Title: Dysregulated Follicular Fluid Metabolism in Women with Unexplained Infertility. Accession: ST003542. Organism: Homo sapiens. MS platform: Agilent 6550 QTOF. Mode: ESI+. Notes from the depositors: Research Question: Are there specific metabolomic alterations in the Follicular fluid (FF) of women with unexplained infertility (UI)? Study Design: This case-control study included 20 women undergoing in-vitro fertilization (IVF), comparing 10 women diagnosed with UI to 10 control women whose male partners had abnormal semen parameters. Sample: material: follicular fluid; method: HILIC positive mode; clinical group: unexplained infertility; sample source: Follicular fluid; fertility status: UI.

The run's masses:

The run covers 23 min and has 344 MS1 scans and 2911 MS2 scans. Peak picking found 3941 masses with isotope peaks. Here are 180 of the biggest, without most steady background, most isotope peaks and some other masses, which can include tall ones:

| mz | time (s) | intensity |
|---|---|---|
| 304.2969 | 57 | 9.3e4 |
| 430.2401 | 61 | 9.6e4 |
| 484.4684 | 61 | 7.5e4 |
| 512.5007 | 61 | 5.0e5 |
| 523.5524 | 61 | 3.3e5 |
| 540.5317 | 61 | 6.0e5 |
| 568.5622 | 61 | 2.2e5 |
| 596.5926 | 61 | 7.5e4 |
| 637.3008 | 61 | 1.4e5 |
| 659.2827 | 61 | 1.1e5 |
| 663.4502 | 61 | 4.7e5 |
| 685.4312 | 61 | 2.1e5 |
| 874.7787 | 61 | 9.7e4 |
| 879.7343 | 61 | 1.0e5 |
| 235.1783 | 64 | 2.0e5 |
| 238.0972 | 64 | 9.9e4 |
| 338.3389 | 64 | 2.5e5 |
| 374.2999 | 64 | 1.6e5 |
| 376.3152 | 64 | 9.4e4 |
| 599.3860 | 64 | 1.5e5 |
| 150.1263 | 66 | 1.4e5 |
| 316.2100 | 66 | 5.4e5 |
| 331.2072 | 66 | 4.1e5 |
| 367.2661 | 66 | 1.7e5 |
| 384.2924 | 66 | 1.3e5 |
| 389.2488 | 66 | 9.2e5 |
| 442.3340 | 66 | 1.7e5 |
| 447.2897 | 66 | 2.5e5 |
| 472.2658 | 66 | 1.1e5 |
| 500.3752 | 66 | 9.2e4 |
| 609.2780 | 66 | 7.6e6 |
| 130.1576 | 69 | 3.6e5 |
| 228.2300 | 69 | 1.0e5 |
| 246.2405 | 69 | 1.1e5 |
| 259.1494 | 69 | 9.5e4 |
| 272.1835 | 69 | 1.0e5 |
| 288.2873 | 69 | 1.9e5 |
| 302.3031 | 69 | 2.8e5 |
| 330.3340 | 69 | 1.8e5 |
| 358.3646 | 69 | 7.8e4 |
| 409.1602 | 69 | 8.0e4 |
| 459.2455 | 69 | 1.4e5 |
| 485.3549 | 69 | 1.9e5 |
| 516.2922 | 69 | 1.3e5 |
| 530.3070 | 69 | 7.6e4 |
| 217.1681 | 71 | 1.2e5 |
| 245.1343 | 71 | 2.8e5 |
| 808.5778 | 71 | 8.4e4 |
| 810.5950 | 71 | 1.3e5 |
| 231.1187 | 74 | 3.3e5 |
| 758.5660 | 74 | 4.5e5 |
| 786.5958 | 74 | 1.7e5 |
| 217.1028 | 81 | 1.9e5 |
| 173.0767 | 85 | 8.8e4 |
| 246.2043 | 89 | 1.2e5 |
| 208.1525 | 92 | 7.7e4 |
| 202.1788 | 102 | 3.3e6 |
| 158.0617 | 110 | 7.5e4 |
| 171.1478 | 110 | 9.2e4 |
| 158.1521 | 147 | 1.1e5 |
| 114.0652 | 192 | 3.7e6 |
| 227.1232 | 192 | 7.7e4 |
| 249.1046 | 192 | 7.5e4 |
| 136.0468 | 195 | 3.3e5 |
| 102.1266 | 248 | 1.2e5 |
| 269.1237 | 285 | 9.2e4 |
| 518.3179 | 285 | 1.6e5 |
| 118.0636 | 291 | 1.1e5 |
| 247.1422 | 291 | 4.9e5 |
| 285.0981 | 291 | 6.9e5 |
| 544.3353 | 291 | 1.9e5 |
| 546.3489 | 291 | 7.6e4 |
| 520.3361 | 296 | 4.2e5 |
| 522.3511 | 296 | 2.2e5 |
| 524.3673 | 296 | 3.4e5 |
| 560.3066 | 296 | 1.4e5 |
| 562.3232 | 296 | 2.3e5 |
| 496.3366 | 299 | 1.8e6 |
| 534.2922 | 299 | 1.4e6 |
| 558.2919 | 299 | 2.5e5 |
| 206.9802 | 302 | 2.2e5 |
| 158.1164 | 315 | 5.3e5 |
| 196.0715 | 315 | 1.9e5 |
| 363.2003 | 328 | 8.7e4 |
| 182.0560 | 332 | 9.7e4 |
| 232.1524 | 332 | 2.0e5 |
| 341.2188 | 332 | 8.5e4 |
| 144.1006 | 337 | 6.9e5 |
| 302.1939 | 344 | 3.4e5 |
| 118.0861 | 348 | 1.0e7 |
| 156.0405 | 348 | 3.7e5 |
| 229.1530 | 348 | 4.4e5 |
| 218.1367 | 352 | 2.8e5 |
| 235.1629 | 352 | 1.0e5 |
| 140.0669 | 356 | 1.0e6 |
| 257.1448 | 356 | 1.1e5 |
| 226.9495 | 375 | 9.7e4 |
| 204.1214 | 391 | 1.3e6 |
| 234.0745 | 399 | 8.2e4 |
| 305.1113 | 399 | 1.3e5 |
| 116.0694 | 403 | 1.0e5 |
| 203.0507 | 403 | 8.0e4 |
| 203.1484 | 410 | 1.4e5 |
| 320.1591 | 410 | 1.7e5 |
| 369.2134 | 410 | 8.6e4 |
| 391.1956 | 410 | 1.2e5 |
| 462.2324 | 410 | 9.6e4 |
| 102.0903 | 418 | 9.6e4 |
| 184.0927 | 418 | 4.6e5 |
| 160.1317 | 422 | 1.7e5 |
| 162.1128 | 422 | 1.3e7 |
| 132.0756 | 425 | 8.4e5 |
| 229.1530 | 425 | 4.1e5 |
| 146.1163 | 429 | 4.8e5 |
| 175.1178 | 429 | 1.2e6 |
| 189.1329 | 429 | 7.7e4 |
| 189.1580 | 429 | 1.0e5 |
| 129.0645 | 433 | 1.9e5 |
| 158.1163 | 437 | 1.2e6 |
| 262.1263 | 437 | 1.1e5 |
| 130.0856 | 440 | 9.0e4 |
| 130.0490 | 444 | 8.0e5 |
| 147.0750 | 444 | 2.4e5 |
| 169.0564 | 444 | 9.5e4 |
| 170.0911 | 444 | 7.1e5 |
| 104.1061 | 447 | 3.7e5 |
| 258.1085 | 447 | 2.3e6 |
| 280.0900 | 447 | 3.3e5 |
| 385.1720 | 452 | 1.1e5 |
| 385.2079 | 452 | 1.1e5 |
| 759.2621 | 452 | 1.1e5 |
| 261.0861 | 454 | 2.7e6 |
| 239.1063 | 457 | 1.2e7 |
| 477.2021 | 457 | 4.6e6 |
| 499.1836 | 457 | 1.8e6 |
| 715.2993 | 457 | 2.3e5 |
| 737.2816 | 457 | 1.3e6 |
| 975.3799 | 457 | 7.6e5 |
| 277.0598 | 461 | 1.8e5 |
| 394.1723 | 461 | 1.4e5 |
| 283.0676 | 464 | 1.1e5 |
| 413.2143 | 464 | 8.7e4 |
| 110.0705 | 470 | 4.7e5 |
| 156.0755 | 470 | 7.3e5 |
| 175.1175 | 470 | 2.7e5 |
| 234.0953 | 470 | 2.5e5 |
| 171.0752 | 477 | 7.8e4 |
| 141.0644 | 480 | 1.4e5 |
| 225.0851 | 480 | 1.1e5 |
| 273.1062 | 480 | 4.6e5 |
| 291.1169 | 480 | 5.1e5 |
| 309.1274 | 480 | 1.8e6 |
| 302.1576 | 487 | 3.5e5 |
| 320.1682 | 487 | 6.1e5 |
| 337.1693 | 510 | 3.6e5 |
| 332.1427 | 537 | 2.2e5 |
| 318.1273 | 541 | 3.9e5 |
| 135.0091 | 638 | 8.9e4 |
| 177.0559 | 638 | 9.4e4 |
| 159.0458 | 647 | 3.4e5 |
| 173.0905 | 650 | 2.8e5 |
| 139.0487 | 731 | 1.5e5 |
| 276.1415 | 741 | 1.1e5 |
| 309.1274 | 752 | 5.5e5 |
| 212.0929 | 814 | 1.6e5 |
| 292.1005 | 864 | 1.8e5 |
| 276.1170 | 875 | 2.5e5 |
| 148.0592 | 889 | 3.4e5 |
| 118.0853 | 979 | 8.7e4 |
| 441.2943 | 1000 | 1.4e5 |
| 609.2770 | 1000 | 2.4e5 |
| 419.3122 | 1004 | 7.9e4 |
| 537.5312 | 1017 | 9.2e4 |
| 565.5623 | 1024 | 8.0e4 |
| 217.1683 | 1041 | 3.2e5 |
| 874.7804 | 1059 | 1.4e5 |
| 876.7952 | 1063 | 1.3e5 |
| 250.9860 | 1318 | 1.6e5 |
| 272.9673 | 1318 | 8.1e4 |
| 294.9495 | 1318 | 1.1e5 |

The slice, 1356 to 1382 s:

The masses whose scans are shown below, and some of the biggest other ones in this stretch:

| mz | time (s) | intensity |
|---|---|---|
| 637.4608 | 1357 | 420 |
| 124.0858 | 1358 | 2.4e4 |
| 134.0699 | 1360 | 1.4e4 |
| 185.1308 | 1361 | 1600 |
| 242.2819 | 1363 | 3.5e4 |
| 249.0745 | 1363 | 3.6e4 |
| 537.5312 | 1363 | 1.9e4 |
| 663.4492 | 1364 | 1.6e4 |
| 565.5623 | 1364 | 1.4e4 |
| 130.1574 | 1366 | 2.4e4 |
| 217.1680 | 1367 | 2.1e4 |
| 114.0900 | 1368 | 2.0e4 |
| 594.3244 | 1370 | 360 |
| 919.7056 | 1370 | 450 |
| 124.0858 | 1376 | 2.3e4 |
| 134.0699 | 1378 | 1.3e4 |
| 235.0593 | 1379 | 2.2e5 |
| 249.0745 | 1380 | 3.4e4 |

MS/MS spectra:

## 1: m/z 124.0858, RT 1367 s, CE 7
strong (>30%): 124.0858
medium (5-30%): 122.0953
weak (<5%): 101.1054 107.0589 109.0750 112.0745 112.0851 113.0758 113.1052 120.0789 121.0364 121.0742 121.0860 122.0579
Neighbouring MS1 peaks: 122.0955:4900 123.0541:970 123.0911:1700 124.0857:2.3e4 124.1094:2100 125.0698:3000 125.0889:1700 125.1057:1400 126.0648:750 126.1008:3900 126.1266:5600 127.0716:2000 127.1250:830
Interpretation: Ion formula probably C6H10N3+. This spectrum alone may not be enough to confirm it.

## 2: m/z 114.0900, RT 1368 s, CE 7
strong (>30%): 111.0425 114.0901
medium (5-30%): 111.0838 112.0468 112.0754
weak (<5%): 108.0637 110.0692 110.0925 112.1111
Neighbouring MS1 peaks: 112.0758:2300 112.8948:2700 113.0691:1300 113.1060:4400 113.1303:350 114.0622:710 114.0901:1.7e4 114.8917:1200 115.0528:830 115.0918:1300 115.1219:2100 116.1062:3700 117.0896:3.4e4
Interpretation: Ion formula probably C6H12NO+. May be an in-source fragment.

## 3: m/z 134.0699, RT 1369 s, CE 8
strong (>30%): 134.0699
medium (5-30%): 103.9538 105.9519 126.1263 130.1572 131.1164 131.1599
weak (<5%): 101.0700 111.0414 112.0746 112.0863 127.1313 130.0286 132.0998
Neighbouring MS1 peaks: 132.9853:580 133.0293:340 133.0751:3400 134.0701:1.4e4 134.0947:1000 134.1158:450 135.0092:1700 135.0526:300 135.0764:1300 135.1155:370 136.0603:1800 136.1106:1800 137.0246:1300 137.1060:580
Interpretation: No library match. No confident formula.

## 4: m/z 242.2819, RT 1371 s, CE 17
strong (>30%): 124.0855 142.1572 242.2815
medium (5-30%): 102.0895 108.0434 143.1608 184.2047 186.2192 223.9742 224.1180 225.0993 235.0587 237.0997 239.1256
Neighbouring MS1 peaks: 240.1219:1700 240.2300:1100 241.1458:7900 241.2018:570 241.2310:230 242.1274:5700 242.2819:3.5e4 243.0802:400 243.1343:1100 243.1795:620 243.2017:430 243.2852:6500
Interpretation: Ion formula probably C16H36N+.

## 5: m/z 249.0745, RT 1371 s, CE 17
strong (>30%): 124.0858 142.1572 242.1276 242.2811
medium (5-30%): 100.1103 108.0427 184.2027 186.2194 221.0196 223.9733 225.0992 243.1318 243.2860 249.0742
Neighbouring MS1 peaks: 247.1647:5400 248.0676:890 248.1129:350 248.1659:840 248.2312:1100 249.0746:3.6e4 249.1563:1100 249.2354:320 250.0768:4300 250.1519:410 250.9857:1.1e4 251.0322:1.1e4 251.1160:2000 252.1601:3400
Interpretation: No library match. No confident formula. Low-mass fragments fit 124.0858 C6H10N3+, 100.1103 C6H14N+.

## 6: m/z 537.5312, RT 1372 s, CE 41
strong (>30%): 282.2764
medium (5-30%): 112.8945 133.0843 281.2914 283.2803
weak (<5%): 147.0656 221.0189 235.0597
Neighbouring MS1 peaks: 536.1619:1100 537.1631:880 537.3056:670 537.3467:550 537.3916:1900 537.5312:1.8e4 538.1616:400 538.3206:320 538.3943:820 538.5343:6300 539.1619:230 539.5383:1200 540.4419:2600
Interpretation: [M+H]+ of C34H68N2O2; a weak lead is N-[2-(hexadecanoylamino)ethyl]hexadecanamide, CCCCCCCCCCCCCCCC(=O)NCCNC(=O)CCCCCCCCCCCCCCC or something close to it. Estimated probability 0.61. Class: Fatty Acyls. This scan alone may not settle the call.
Annotated peaks:
  282.2764 C18H36NO+
  281.2914 C18H37N2+

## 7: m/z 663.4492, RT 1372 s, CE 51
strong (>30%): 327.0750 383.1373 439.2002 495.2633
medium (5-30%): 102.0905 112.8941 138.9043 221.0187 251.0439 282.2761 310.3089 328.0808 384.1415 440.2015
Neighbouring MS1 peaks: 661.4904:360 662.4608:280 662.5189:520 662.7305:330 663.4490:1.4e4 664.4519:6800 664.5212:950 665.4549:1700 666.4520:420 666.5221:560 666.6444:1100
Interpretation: [M+H]+ of C42H63O4P; a weak lead is Tris(2,4-di-tert-butylphenyl)phosphate, CC(C)(C)c1ccc(OP(=O)(Oc2ccc(C(C)(C)C)cc2C(C)(C)C)Oc2ccc(C(C)(C)C)cc2C(C)(C)C)c(C(C)(C)C)c1 or something close to it. Estimated probability 0.70.
Candidates for C42H63O4P [M+H]+, with the chance of each:
  Tris(2,4-di-tert-butylphenyl)phosphate, CC(C)(C)c1ccc(OP(=O)(Oc2ccc(C(C)(C)C)cc2C(C)(C)C)Oc2ccc(C(C)(C)C)cc2C(C)(C)C)c(C(C)(C)C)c1 0.39
  other 0.61
Annotated peaks:
  495.2633 C30H40O4P+
  439.2002 C26H32O4P+
  383.1373 C22H24O4P+
  327.0750 C18H16O4P+
  251.0439 C12H12O4P+

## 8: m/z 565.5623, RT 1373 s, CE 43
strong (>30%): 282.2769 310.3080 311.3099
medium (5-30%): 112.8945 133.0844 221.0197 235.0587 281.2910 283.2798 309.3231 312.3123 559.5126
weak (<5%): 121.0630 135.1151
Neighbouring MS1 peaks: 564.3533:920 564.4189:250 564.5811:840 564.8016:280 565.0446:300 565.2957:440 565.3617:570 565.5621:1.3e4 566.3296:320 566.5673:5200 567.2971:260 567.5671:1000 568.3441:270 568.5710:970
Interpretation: [M+H]+ of C36H72N2O2; a weak lead is N-[2-(hexadecanoylamino)ethyl]octadecanamide, CCCCCCCCCCCCCCCCCC(=O)NCCNC(=O)CCCCCCCCCCCCCCC or something close to it. Estimated probability 0.64. Class: Fatty Acyls.
Annotated peaks:
  310.3080 C20H40NO+
  309.3231 C20H41N2+
  282.2769 C18H36NO+
  135.1151 C10H15+
  121.0630 C8H9O+

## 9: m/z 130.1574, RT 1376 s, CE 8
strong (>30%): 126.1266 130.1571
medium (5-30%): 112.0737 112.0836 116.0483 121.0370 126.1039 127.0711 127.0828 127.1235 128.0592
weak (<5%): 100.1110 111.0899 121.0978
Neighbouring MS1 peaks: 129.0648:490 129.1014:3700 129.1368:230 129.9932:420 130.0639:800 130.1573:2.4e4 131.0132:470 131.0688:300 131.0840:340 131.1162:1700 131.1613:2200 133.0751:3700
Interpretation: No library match. No confident formula. Low-mass fragments fit 100.1110 C6H14N+.

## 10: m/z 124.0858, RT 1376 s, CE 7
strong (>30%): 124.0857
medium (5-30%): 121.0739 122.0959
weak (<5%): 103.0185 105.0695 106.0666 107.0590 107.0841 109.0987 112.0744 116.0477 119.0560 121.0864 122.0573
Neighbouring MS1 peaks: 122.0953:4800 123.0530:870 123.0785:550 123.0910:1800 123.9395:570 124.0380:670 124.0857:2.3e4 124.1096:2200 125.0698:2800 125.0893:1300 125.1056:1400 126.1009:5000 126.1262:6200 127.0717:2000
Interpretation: Ion formula probably C6H10N3+. This spectrum alone may not be enough to confirm it.

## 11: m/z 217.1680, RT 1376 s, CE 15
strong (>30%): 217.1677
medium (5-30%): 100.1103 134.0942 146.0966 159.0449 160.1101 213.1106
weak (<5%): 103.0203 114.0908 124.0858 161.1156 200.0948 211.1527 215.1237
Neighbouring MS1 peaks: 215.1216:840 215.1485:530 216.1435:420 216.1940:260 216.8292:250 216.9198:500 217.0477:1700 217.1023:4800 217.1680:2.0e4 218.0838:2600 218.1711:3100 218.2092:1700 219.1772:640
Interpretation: Ion formula probably C14H21N2+.

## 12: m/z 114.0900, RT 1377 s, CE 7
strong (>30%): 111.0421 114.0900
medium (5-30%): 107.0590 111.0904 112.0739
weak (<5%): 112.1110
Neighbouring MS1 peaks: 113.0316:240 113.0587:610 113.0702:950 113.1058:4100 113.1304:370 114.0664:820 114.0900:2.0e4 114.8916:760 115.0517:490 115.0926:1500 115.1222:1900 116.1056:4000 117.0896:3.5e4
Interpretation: Ion formula probably C6H12NO+. May be an in-source fragment.

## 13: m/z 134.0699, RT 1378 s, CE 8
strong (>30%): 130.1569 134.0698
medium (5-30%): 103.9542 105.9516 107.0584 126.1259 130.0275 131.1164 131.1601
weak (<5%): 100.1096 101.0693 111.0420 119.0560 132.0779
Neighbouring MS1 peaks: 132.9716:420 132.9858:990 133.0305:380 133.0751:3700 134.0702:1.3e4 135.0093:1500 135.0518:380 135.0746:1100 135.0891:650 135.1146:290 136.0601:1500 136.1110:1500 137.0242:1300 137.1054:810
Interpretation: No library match. No confident formula. Neutral losses: HCN to 107.0584.

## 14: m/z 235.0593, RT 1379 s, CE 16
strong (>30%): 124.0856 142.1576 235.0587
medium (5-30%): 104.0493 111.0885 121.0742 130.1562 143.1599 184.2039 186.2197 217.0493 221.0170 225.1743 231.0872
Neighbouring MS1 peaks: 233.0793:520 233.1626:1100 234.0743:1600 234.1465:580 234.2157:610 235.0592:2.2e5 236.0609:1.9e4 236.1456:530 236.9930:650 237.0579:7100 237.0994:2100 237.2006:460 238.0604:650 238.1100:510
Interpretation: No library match. No confident formula. Neutral losses: H2O to 217.0493. Low-mass fragments fit 124.0856 C6H10N3+, 121.0742 C7H9N2+, 104.0493 C7H6N+.

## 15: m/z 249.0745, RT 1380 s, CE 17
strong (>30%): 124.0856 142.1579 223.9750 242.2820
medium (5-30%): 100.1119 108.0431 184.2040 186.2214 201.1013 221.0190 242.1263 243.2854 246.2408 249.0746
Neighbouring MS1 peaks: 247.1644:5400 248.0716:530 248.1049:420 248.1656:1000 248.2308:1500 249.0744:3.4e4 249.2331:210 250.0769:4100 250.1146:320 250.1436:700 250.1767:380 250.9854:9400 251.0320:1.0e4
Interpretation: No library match. No confident formula. Low-mass fragments fit 124.0856 C6H10N3+, 100.1119 C6H14N+.

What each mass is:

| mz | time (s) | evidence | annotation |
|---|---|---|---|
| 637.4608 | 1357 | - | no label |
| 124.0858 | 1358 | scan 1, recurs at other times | tentatively C6H10N3+ (perhaps background, or a peak's tail) |
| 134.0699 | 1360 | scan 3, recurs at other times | no label (perhaps background, or a peak's tail) |
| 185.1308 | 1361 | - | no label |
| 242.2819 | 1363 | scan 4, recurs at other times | tentatively C16H36N+ (perhaps background, or a peak's tail) |
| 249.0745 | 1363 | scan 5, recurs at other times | no label (perhaps background, or a peak's tail) |
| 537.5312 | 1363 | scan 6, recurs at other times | tentatively N-[2-(hexadecanoylamino)ethyl]hexadecanamide or an isomer, C34H68N2O2 [M+H]+, usually a lab contaminant (perhaps background, or a peak's tail) |
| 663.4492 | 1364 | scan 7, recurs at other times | tentatively Tris(2,4-di-tert-butylphenyl)phosphate or an isomer, C42H63O4P [M+H]+, usually a lab contaminant (perhaps background, or a peak's tail) |
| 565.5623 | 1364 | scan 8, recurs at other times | tentatively N-[2-(hexadecanoylamino)ethyl]octadecanamide or an isomer, C36H72N2O2 [M+H]+, usually a lab contaminant (perhaps background, or a peak's tail) |
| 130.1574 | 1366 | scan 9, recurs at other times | no label (perhaps background, or a peak's tail) |
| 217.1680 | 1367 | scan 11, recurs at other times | tentatively C14H21N2+ (perhaps background, or a peak's tail) |
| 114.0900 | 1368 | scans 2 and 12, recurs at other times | tentatively C6H12NO+ (perhaps background, or a peak's tail) |
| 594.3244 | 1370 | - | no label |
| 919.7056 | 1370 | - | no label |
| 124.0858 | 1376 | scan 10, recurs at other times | tentatively C6H10N3+ (perhaps background, or a peak's tail) |
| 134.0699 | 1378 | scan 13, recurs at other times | no label (perhaps background, or a peak's tail) |
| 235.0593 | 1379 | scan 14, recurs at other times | no label (perhaps background, or a peak's tail) |
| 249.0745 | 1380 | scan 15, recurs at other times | no label (perhaps background, or a peak's tail) |